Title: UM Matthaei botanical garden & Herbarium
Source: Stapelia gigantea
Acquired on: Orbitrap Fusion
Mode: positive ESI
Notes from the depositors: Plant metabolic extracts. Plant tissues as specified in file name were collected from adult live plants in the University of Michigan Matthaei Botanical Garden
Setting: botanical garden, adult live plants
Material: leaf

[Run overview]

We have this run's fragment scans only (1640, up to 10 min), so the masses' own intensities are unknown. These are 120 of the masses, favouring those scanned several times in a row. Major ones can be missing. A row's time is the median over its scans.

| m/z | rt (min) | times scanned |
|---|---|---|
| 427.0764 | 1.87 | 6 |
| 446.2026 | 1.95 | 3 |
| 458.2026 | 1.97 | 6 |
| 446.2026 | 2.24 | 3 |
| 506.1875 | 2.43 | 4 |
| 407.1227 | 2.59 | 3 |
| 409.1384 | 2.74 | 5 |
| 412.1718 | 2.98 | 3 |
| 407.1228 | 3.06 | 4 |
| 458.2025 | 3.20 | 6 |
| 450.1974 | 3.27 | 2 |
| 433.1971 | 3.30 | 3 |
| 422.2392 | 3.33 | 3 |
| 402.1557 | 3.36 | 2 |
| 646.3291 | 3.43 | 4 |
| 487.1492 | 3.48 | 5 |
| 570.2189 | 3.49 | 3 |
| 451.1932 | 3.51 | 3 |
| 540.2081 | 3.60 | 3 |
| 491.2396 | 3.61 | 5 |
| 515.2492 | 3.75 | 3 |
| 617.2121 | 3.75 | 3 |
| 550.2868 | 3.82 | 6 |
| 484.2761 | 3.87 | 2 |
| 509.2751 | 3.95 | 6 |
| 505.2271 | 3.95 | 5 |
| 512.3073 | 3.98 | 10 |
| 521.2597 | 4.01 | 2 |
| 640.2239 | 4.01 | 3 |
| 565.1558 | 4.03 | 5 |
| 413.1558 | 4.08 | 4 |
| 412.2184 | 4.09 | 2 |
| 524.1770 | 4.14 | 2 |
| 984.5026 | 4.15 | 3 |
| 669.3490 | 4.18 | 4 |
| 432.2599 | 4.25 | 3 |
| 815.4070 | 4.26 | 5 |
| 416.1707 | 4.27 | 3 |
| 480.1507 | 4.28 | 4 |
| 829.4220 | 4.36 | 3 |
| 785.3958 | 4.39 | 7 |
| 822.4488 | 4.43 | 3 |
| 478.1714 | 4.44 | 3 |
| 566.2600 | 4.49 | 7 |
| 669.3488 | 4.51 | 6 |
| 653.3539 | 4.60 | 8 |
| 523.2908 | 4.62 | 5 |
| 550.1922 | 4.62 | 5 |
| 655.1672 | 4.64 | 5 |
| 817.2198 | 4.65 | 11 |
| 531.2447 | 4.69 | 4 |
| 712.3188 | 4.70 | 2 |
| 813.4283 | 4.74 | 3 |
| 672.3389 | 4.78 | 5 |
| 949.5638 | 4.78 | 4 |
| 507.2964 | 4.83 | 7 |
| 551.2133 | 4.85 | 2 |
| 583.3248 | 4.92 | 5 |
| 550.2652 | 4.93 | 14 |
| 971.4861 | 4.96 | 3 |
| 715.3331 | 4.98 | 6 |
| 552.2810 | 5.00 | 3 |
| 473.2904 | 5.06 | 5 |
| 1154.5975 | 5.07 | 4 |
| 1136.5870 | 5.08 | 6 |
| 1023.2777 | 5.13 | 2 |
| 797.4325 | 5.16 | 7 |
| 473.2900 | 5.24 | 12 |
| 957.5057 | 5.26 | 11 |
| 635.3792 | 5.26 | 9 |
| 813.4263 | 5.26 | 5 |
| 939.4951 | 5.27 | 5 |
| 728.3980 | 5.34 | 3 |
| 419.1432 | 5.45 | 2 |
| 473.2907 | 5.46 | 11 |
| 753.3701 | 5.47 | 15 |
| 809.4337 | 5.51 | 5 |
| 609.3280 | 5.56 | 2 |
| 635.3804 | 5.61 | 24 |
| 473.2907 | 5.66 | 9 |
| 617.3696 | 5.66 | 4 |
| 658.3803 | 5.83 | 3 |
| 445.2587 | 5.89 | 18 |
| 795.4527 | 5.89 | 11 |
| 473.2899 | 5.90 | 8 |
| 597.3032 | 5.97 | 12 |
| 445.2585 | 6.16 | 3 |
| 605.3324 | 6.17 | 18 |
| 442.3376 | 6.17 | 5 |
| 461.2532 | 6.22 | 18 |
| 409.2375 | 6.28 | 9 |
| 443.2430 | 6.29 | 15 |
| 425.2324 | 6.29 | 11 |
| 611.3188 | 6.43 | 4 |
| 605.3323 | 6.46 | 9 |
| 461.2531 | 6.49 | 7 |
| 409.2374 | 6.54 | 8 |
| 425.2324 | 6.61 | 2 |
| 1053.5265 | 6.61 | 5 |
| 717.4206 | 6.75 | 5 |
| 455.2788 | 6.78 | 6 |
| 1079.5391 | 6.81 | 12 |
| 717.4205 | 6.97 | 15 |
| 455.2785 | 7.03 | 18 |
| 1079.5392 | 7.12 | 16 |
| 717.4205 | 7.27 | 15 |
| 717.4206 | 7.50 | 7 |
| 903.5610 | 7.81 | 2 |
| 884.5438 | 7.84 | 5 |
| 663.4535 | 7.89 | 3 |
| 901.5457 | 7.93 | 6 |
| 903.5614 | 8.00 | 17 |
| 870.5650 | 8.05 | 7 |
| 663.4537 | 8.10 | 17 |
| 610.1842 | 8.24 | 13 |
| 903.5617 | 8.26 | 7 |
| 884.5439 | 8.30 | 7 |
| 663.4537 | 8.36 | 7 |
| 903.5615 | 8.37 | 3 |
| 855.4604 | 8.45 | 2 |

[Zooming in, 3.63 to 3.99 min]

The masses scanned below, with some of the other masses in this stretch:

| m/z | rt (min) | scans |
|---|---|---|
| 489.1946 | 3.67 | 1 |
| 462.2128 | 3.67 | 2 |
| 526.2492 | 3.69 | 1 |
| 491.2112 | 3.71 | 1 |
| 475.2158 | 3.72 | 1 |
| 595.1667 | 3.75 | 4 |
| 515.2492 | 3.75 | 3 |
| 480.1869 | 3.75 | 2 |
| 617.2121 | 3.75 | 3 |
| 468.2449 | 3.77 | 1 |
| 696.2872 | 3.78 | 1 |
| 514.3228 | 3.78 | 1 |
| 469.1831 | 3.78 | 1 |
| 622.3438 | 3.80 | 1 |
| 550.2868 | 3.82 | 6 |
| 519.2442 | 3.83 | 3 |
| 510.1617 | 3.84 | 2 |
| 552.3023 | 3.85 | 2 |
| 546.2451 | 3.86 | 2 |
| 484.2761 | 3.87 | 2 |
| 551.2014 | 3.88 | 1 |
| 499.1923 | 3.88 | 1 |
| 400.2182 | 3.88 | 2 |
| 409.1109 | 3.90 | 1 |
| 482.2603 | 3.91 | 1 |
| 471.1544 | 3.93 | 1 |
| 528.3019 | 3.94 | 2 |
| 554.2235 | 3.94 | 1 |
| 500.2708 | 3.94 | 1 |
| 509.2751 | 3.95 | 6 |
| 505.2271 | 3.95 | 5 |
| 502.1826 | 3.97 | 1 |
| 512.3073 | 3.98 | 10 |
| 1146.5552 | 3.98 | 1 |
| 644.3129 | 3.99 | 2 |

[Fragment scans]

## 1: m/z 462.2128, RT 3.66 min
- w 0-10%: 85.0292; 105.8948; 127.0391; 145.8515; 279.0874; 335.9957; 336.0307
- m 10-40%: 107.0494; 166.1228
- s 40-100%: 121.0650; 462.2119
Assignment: Ranked ion formulas (unconfirmed): C24H32NO8+, score 0.74. If C24H32NO8+: peaks explained: 166.1228 C10H16NO+, 127.0391 C6H7O3+, 121.0650 C8H9O+, 107.0494 C7H7O+. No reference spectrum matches.

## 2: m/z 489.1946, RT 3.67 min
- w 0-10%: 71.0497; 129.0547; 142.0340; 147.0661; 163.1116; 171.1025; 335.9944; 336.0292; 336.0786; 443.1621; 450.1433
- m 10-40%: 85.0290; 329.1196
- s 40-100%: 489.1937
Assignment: By mass alone: 171.1025 C9H15O3+, 129.0547 C6H9O3+, 85.0290 C4H5O2+, 71.0497 C4H7O+. Formula: undetermined. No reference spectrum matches.

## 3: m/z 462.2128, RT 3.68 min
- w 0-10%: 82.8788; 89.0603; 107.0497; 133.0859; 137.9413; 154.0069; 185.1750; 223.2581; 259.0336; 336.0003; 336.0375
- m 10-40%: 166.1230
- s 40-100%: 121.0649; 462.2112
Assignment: Ranked ion formulas (unconfirmed): C24H32NO8+, score 0.56. If C24H32NO8+: assigned ions: 166.1230 C10H16NO+, 133.0859 C6H13O3+, 121.0649 C8H9O+, 107.0497 C7H7O+, 89.0603 C4H9O2+. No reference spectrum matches.

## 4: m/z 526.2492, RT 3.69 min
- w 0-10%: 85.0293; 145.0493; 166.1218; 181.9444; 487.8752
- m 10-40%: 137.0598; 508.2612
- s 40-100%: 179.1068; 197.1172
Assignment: C22H40NO13+; most likely C22H36O13 as [M+NH4]+. No structure assigned. Estimated probability 0.96.
Assigned peaks: 137.0598 C8H9O2+; 179.1068 C11H15O2+; 197.1172 C11H17O3+

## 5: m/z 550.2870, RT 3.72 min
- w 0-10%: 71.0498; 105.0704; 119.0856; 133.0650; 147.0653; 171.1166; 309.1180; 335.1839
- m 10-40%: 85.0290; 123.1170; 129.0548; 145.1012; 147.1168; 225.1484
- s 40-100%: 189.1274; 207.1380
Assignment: C25H44NO12+; most likely C25H40O12 as [M+NH4]+. No structure assigned. Estimated probability 0.95.
Assigned peaks: 71.0498 C4H7O+; 85.0290 C4H5O2+; 123.1170 C9H15+; 129.0548 C6H9O3+; 145.1012 C11H13+; 147.0653 C6H11O4+; 147.1168 C11H15+; 171.1166 C13H15+; 189.1274 C13H17O+; 207.1380 C13H19O2+; 225.1484 C13H21O3+

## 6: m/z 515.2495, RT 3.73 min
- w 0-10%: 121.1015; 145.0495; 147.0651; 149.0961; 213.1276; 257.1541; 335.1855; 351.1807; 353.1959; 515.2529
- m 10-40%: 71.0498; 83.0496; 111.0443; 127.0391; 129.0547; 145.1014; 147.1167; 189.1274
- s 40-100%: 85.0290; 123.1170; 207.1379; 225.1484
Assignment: Appears at about the same time as scan 5, and together they fit one molecule, C25H40O12, as [M+NH4]+ there and [M+H-H2O]+ here. The ion is then C25H39O11+.
Assigned peaks: 71.0498 C4H7O+; 83.0496 C5H7O+; 85.0290 C4H5O2+; 111.0443 C6H7O2+; 121.1015 C9H13+; 123.1170 C9H15+; 127.0391 C6H7O3+; 129.0547 C6H9O3+; 145.0495 C6H9O4+; 145.1014 C11H13+; 147.0651 C6H11O4+; 147.1167 C11H15+; 149.0961 C10H13O+; 189.1274 C13H17O+; 207.1379 C13H19O2+; 213.1276 C15H17O+; 225.1484 C13H21O3+; 257.1541 C17H21O2+; 335.1855 C19H27O5+; 351.1807 C19H27O6+; 353.1959 C19H29O6+; 515.2529 C25H39O11+ (precursor)

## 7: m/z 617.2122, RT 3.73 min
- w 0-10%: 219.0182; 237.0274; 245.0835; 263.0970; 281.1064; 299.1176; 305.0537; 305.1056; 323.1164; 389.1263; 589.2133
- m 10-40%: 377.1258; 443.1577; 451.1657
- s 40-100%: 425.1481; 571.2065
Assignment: Losses from the precursor: CH2O2 to 571.2065. Ranked ion formulas (unconfirmed): C33H33N2O10+, score 0.57. If right, neutral C33H32N2O10, [M+H]+. If C33H33N2O10+: fragment formulas: 571.2065 C32H31N2O8+, 451.1657 C28H23N2O4+, 425.1481 C26H21N2O4+. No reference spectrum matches.

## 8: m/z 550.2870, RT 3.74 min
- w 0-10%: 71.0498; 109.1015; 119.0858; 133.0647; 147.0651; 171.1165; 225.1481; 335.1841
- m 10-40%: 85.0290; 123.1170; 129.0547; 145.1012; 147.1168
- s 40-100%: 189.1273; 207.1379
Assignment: C25H44NO12+; most likely C25H40O12 as [M+NH4]+. No structure assigned. Estimated probability 0.95.
Assigned peaks: 71.0498 C4H7O+; 85.0290 C4H5O2+; 123.1170 C9H15+; 129.0547 C6H9O3+; 145.1012 C11H13+; 147.0651 C6H11O4+; 147.1168 C11H15+; 171.1165 C13H15+; 189.1273 C13H17O+; 207.1379 C13H19O2+; 225.1481 C13H21O3+

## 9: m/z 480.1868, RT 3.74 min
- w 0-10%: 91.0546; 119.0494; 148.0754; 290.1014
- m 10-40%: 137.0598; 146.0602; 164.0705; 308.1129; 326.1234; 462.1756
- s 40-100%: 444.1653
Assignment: C23H30NO10+; most likely C23H29NO10 as [M+H]+. No structure assigned. Estimated probability 0.87.
Assigned peaks: 119.0494 C8H7O+; 137.0598 C8H9O2+; 146.0602 C9H8NO+; 164.0705 C9H10NO2+; 290.1014 C15H16NO5+; 308.1129 C15H18NO6+; 326.1234 C15H20NO7+; 444.1653 C23H26NO8+ (2 H2O lost); 462.1756 C23H28NO9+ (H2O lost)

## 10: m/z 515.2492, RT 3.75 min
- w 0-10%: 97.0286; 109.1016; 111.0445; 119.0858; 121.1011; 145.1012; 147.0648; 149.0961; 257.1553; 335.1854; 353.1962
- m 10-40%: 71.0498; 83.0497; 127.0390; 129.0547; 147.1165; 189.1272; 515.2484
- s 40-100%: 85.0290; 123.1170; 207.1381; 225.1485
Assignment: Comes out with scan 5, and the two masses fit one molecule, C25H40O12, as [M+NH4]+ there and [M+H-H2O]+ here. The ion is then C25H39O11+.
Assigned peaks: 71.0498 C4H7O+; 83.0497 C5H7O+; 85.0290 C4H5O2+; 97.0286 C5H5O2+; 109.1016 C8H13+; 111.0445 C6H7O2+; 121.1011 C9H13+; 123.1170 C9H15+; 127.0390 C6H7O3+; 129.0547 C6H9O3+; 145.1012 C11H13+; 147.0648 C6H11O4+; 147.1165 C11H15+; 149.0961 C10H13O+; 189.1272 C13H17O+; 207.1381 C13H19O2+; 225.1485 C13H21O3+; 335.1854 C19H27O5+; 353.1962 C19H29O6+; 515.2484 C25H39O11+ (precursor)

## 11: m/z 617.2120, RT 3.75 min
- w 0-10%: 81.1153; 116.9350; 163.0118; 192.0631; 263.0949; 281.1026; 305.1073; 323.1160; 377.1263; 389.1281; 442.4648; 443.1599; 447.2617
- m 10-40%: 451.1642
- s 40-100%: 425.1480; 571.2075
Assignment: Losses from the precursor: CH2O2 to 571.2075. Ranked ion formulas (unconfirmed): C33H33N2O10+, score 0.48. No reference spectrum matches.

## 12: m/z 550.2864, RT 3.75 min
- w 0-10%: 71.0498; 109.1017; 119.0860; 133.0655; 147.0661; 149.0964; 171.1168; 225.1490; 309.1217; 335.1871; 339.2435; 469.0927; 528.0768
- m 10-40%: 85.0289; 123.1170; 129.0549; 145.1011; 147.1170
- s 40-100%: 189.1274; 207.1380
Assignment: C25H44NO12+; most likely C25H40O12 as [M+NH4]+. No structure assigned. Estimated probability 0.95.
Assigned peaks: 71.0498 C4H7O+; 85.0289 C4H5O2+; 123.1170 C9H15+; 129.0549 C6H9O3+; 133.0655 C9H9O+; 145.1011 C11H13+; 147.1170 C11H15+; 189.1274 C13H17O+; 207.1380 C13H19O2+; 225.1490 C13H21O3+

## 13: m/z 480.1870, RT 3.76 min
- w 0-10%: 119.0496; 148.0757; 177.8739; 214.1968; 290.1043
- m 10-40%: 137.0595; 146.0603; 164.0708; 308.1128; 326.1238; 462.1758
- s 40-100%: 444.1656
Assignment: C23H30NO10+; most likely C23H29NO10 as [M+H]+. No structure assigned. Estimated probability 0.87.
Assigned peaks: 119.0496 C8H7O+; 137.0595 C8H9O2+; 146.0603 C9H8NO+; 148.0757 C9H10NO+; 164.0708 C9H10NO2+; 308.1128 C15H18NO6+; 326.1238 C15H20NO7+; 444.1656 C23H26NO8+ (2 H2O lost); 462.1758 C23H28NO9+ (H2O lost)

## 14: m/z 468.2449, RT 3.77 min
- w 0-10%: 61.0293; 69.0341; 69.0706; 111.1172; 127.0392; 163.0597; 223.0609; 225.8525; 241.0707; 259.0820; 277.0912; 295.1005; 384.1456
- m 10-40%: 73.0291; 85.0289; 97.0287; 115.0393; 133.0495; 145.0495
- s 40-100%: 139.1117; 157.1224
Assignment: C20H38NO11+; most likely C20H34O11 as [M+NH4]+. No structure assigned. Estimated probability 0.98.
Assigned peaks: 69.0341 C4H5O+; 73.0291 C3H5O2+; 85.0289 C4H5O2+; 97.0287 C5H5O2+; 111.1172 C8H15+; 115.0393 C5H7O3+; 127.0392 C6H7O3+; 133.0495 C5H9O4+; 139.1117 C9H15O+; 145.0495 C6H9O4+; 157.1224 C9H17O2+; 163.0597 C6H11O5+; 241.0707 C11H13O6+

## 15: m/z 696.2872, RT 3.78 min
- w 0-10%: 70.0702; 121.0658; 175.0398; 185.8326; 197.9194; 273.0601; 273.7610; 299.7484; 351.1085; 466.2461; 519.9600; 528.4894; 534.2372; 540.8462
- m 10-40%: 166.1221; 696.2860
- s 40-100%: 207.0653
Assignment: Ranked ion formulas (unconfirmed): C33H46NO15+, score 0.37. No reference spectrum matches.

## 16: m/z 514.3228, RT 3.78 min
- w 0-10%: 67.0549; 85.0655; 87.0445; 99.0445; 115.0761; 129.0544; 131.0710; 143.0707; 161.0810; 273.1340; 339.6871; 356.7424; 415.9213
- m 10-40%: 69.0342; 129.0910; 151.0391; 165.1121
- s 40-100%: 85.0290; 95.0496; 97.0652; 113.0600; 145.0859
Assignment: Tentative composition C23H48NO11+. Estimated probability 0.51.
Assigned peaks: 67.0549 C5H7+; 69.0342 C4H5O+; 85.0290 C4H5O2+; 85.0655 C5H9O+; 87.0445 C4H7O2+; 95.0496 C6H7O+; 97.0652 C6H9O+; 99.0445 C5H7O2+; 113.0600 C6H9O2+; 115.0761 C6H11O2+; 129.0544 C6H9O3+; 129.0910 C7H13O2+; 131.0710 C6H11O3+; 143.0707 C7H11O3+; 145.0859 C7H13O3+; 151.0391 C8H7O3+; 161.0810 C7H13O4+; 165.1121 C7H17O4+; 273.1340 C13H21O6+

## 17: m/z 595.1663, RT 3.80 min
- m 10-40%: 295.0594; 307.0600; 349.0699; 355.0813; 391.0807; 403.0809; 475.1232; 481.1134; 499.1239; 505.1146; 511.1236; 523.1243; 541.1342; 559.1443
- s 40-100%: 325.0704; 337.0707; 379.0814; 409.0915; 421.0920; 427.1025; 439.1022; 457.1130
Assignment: C27H30O15, seen as [M+H]+. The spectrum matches Vicenin 2, O=c1cc(-c2ccc(O)cc2)oc2c(C3OC(CO)C(O)C(O)C3O)c(O)c(C3OC(CO)C(O)C(O)C3O)c(O)c12 (MSI level 2). Isomers are not excluded. Class: Phenylpropanoids and polyketides / Flavonoids.
Assigned peaks: 295.0594 C17H11O5+; 307.0600 C18H11O5+; 325.0704 C18H13O6+; 337.0707 C19H13O6+; 355.0813 C19H15O7+; 427.1025 C22H19O9+; 457.1130 C23H21O10+; 481.1134 C25H21O10+; 499.1239 C25H23O11+; 505.1146 C27H21O10+; 511.1236 C26H23O11+; 523.1243 C27H23O11+; 541.1342 C27H25O12+ (3 H2O lost); 559.1443 C27H27O13+ (2 H2O lost)

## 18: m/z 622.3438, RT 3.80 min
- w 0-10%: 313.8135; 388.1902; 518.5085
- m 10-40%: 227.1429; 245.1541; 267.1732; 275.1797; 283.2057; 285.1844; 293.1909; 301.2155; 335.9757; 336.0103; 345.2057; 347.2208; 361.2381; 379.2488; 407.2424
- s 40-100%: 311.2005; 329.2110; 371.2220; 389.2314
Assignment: Tentative composition C29H52NO13+. Estimated probability 0.83.
Assigned peaks: 227.1429 C16H19O+; 245.1541 C16H21O2+; 275.1797 C21H23+; 283.2057 C20H27O+; 285.1844 C19H25O2+; 293.1909 C21H25O+; 301.2155 C20H29O2+; 311.2005 C21H27O2+; 329.2110 C21H29O3+; 379.2488 C22H35O5+

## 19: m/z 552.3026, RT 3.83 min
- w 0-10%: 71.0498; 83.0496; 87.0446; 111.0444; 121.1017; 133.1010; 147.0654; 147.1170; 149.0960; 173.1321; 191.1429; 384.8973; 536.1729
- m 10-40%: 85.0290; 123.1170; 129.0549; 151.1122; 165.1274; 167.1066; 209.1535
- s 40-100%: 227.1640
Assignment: C25H46NO12+; most likely C25H42O12 as [M+NH4]+. No structure assigned. This scan alone may not settle the call. Estimated probability 0.92.
Candidates for C25H42O12 [M+NH4]+, with the chance of each: 14% CC(C=CC1(O)C(C)CC(=O)CC1(C)C)OC1OC(COC2OC(C)C(O)C(O)C2O)C(O)C(O)C1O; 3% CC(O)C=CC12OC1(C)CC(OC1OC(COC3OC(C)C(O)C(O)C3O)C(O)C(O)C1O)CC2(C)C (in silico); 83% other
Assigned peaks: 71.0498 C4H7O+; 85.0290 C4H5O2+; 87.0446 C4H7O2+; 123.1170 C9H15+; 129.0549 C6H9O3+; 147.0654 C6H11O4+; 147.1170 C11H15+; 151.1122 C10H15O+; 165.1274 C11H17O+; 167.1066 C10H15O2+; 191.1429 C13H19O+; 209.1535 C13H21O2+; 227.1640 C13H23O3+

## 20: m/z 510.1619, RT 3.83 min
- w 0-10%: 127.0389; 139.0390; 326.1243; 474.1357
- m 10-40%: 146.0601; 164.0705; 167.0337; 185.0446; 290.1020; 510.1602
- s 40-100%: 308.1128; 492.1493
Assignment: Ranked ion formulas (unconfirmed): C23H28NO12+, score 0.88. If C23H28NO12+: fragment formulas: 492.1493 C23H26NO11+, 326.1243 C15H20NO7+, 308.1128 C15H18NO6+, 290.1020 C15H16NO5+, 185.0446 C8H9O5+, 167.0337 C8H7O4+, 164.0705 C9H10NO2+, 146.0601 C9H8NO+, 139.0390 C7H7O3+. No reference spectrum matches.

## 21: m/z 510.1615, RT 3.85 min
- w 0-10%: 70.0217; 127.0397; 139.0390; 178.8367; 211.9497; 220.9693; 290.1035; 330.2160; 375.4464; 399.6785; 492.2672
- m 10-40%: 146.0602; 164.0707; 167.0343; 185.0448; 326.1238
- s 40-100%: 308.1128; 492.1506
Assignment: Precursor ion composition C23H28NO12+; no structure assigned.
Assigned peaks: 139.0390 C7H7O3+; 146.0602 C9H8NO+; 164.0707 C9H10NO2+; 167.0343 C8H7O4+; 185.0448 C8H9O5+; 290.1035 C15H16NO5+; 308.1128 C15H18NO6+; 326.1238 C15H20NO7+; 492.1506 C23H26NO11+ (H2O lost)

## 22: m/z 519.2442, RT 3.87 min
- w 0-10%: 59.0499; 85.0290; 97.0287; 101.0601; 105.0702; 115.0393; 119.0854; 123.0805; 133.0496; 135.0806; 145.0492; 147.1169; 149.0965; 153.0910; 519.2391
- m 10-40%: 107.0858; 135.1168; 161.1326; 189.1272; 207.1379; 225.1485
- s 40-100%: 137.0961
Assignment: The ion is C24H39O12+. Estimated probability 1.00.
Assigned peaks: 59.0499 C3H7O+; 85.0290 C4H5O2+; 97.0287 C5H5O2+; 101.0601 C5H9O2+; 105.0702 C8H9+; 107.0858 C8H11+; 123.0805 C8H11O+; 133.0496 C5H9O4+; 135.1168 C10H15+; 137.0961 C9H13O+; 145.0492 C6H9O4+; 147.1169 C11H15+; 149.0965 C10H13O+; 153.0910 C9H13O2+; 161.1326 C12H17+; 189.1272 C13H17O+; 207.1379 C13H19O2+; 225.1485 C13H21O3+; 519.2391 C24H39O12+ (precursor)

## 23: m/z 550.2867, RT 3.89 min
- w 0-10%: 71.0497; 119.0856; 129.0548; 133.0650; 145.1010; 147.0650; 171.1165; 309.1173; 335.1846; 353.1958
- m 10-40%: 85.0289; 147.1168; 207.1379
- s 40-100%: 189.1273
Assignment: C25H44NO12+; most likely C25H40O12 as [M+NH4]+. No structure assigned. Estimated probability 0.95.
Assigned peaks: 71.0497 C4H7O+; 85.0289 C4H5O2+; 129.0548 C6H9O3+; 145.1010 C11H13+; 147.1168 C11H15+; 189.1273 C13H17O+; 207.1379 C13H19O2+

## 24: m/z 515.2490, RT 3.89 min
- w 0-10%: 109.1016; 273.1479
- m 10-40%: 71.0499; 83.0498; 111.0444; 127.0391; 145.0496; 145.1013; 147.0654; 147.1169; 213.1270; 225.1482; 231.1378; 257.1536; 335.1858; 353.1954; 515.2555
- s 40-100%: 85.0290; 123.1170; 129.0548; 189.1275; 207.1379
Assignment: Comes out with scan 5, and the two masses fit one molecule, C25H40O12, as [M+NH4]+ there and [M+H-H2O]+ here. That would make the ion C25H39O11+.
Assigned peaks: 71.0499 C4H7O+; 83.0498 C5H7O+; 85.0290 C4H5O2+; 109.1016 C8H13+; 111.0444 C6H7O2+; 123.1170 C9H15+; 127.0391 C6H7O3+; 129.0548 C6H9O3+; 145.0496 C6H9O4+; 145.1013 C11H13+; 147.0654 C6H11O4+; 147.1169 C11H15+; 189.1275 C13H17O+; 207.1379 C13H19O2+; 213.1270 C15H17O+; 225.1482 C13H21O3+; 231.1378 C15H19O2+; 257.1536 C17H21O2+; 273.1479 C17H21O3+; 335.1858 C19H27O5+; 353.1954 C19H29O6+

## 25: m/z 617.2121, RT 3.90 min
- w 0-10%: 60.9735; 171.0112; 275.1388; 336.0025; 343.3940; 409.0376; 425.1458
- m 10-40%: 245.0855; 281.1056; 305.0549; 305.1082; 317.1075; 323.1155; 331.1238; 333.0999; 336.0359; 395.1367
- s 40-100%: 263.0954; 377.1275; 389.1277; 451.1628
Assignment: Ranked ion formulas (unconfirmed): C25H37N4O12S+, score 0.09. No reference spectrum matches.

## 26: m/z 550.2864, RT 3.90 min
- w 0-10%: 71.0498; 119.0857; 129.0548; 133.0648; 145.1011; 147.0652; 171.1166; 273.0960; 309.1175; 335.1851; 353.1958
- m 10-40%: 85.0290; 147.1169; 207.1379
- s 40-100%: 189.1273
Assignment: C25H44NO12+; most likely C25H40O12 as [M+NH4]+. No structure assigned. Estimated probability 0.94.
Assigned peaks: 71.0498 C4H7O+; 85.0290 C4H5O2+; 129.0548 C6H9O3+; 145.1011 C11H13+; 147.0652 C6H11O4+; 147.1169 C11H15+; 189.1273 C13H17O+; 207.1379 C13H19O2+; 353.1958 C19H29O6+

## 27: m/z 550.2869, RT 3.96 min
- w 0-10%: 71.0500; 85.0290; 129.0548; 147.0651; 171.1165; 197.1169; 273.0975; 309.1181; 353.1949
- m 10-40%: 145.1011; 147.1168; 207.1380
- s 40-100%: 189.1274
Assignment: C25H44NO12+; most likely C25H40O12 as [M+NH4]+. No structure assigned. Estimated probability 0.94.
Assigned peaks: 71.0500 C4H7O+; 85.0290 C4H5O2+; 129.0548 C6H9O3+; 145.1011 C11H13+; 147.1168 C11H15+; 189.1274 C13H17O+; 197.1169 C11H17O3+; 207.1380 C13H19O2+

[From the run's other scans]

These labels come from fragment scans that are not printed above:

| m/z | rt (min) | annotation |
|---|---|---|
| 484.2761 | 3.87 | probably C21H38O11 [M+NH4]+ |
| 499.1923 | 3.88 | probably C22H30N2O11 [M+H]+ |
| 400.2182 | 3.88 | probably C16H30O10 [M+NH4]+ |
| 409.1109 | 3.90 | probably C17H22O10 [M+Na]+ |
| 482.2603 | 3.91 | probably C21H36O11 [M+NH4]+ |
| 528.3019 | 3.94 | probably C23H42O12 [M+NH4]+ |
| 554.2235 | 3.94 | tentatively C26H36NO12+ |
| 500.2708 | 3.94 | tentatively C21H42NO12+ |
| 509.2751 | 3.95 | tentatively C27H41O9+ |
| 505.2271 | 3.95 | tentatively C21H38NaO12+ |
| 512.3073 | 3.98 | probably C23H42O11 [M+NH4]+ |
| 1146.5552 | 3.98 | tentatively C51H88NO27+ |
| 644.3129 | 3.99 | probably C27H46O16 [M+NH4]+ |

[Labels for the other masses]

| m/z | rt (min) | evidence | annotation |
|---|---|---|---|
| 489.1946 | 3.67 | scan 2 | unlabelled |
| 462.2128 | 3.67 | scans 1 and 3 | unlabelled |
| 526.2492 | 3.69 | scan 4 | probably C22H36O13 [M+NH4]+ |
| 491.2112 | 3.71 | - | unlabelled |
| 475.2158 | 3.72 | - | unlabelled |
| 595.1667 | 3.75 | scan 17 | putatively Vicenin 2, C27H30O15 [M+H]+ |
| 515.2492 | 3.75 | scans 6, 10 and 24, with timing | probably [M+H-H2O]+ of the molecule that gives 550.2868 (C25H40O12) |
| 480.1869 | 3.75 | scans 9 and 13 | probably C23H29NO10 [M+H]+ |
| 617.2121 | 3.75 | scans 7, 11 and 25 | unlabelled |
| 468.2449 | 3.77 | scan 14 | probably C20H34O11 [M+NH4]+ |
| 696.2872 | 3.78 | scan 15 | unlabelled |
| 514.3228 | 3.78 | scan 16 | tentatively C23H48NO11+ |
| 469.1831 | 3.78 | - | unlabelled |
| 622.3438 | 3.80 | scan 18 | tentatively C29H52NO13+ |
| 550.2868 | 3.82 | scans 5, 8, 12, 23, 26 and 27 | probably C25H40O12 [M+NH4]+ |
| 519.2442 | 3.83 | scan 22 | C24H39O12+ |
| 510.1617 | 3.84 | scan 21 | C23H28NO12+ |
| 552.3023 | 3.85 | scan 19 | probably C25H42O12 [M+NH4]+ |
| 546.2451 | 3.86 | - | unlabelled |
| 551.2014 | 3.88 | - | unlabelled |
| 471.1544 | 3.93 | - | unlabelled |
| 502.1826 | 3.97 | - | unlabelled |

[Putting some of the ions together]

- At 3.82 min, 2 masses probably come from one molecule, C25H40O12: 550.2868 [M+NH4]+ and 515.2492 [M+H-H2O]+.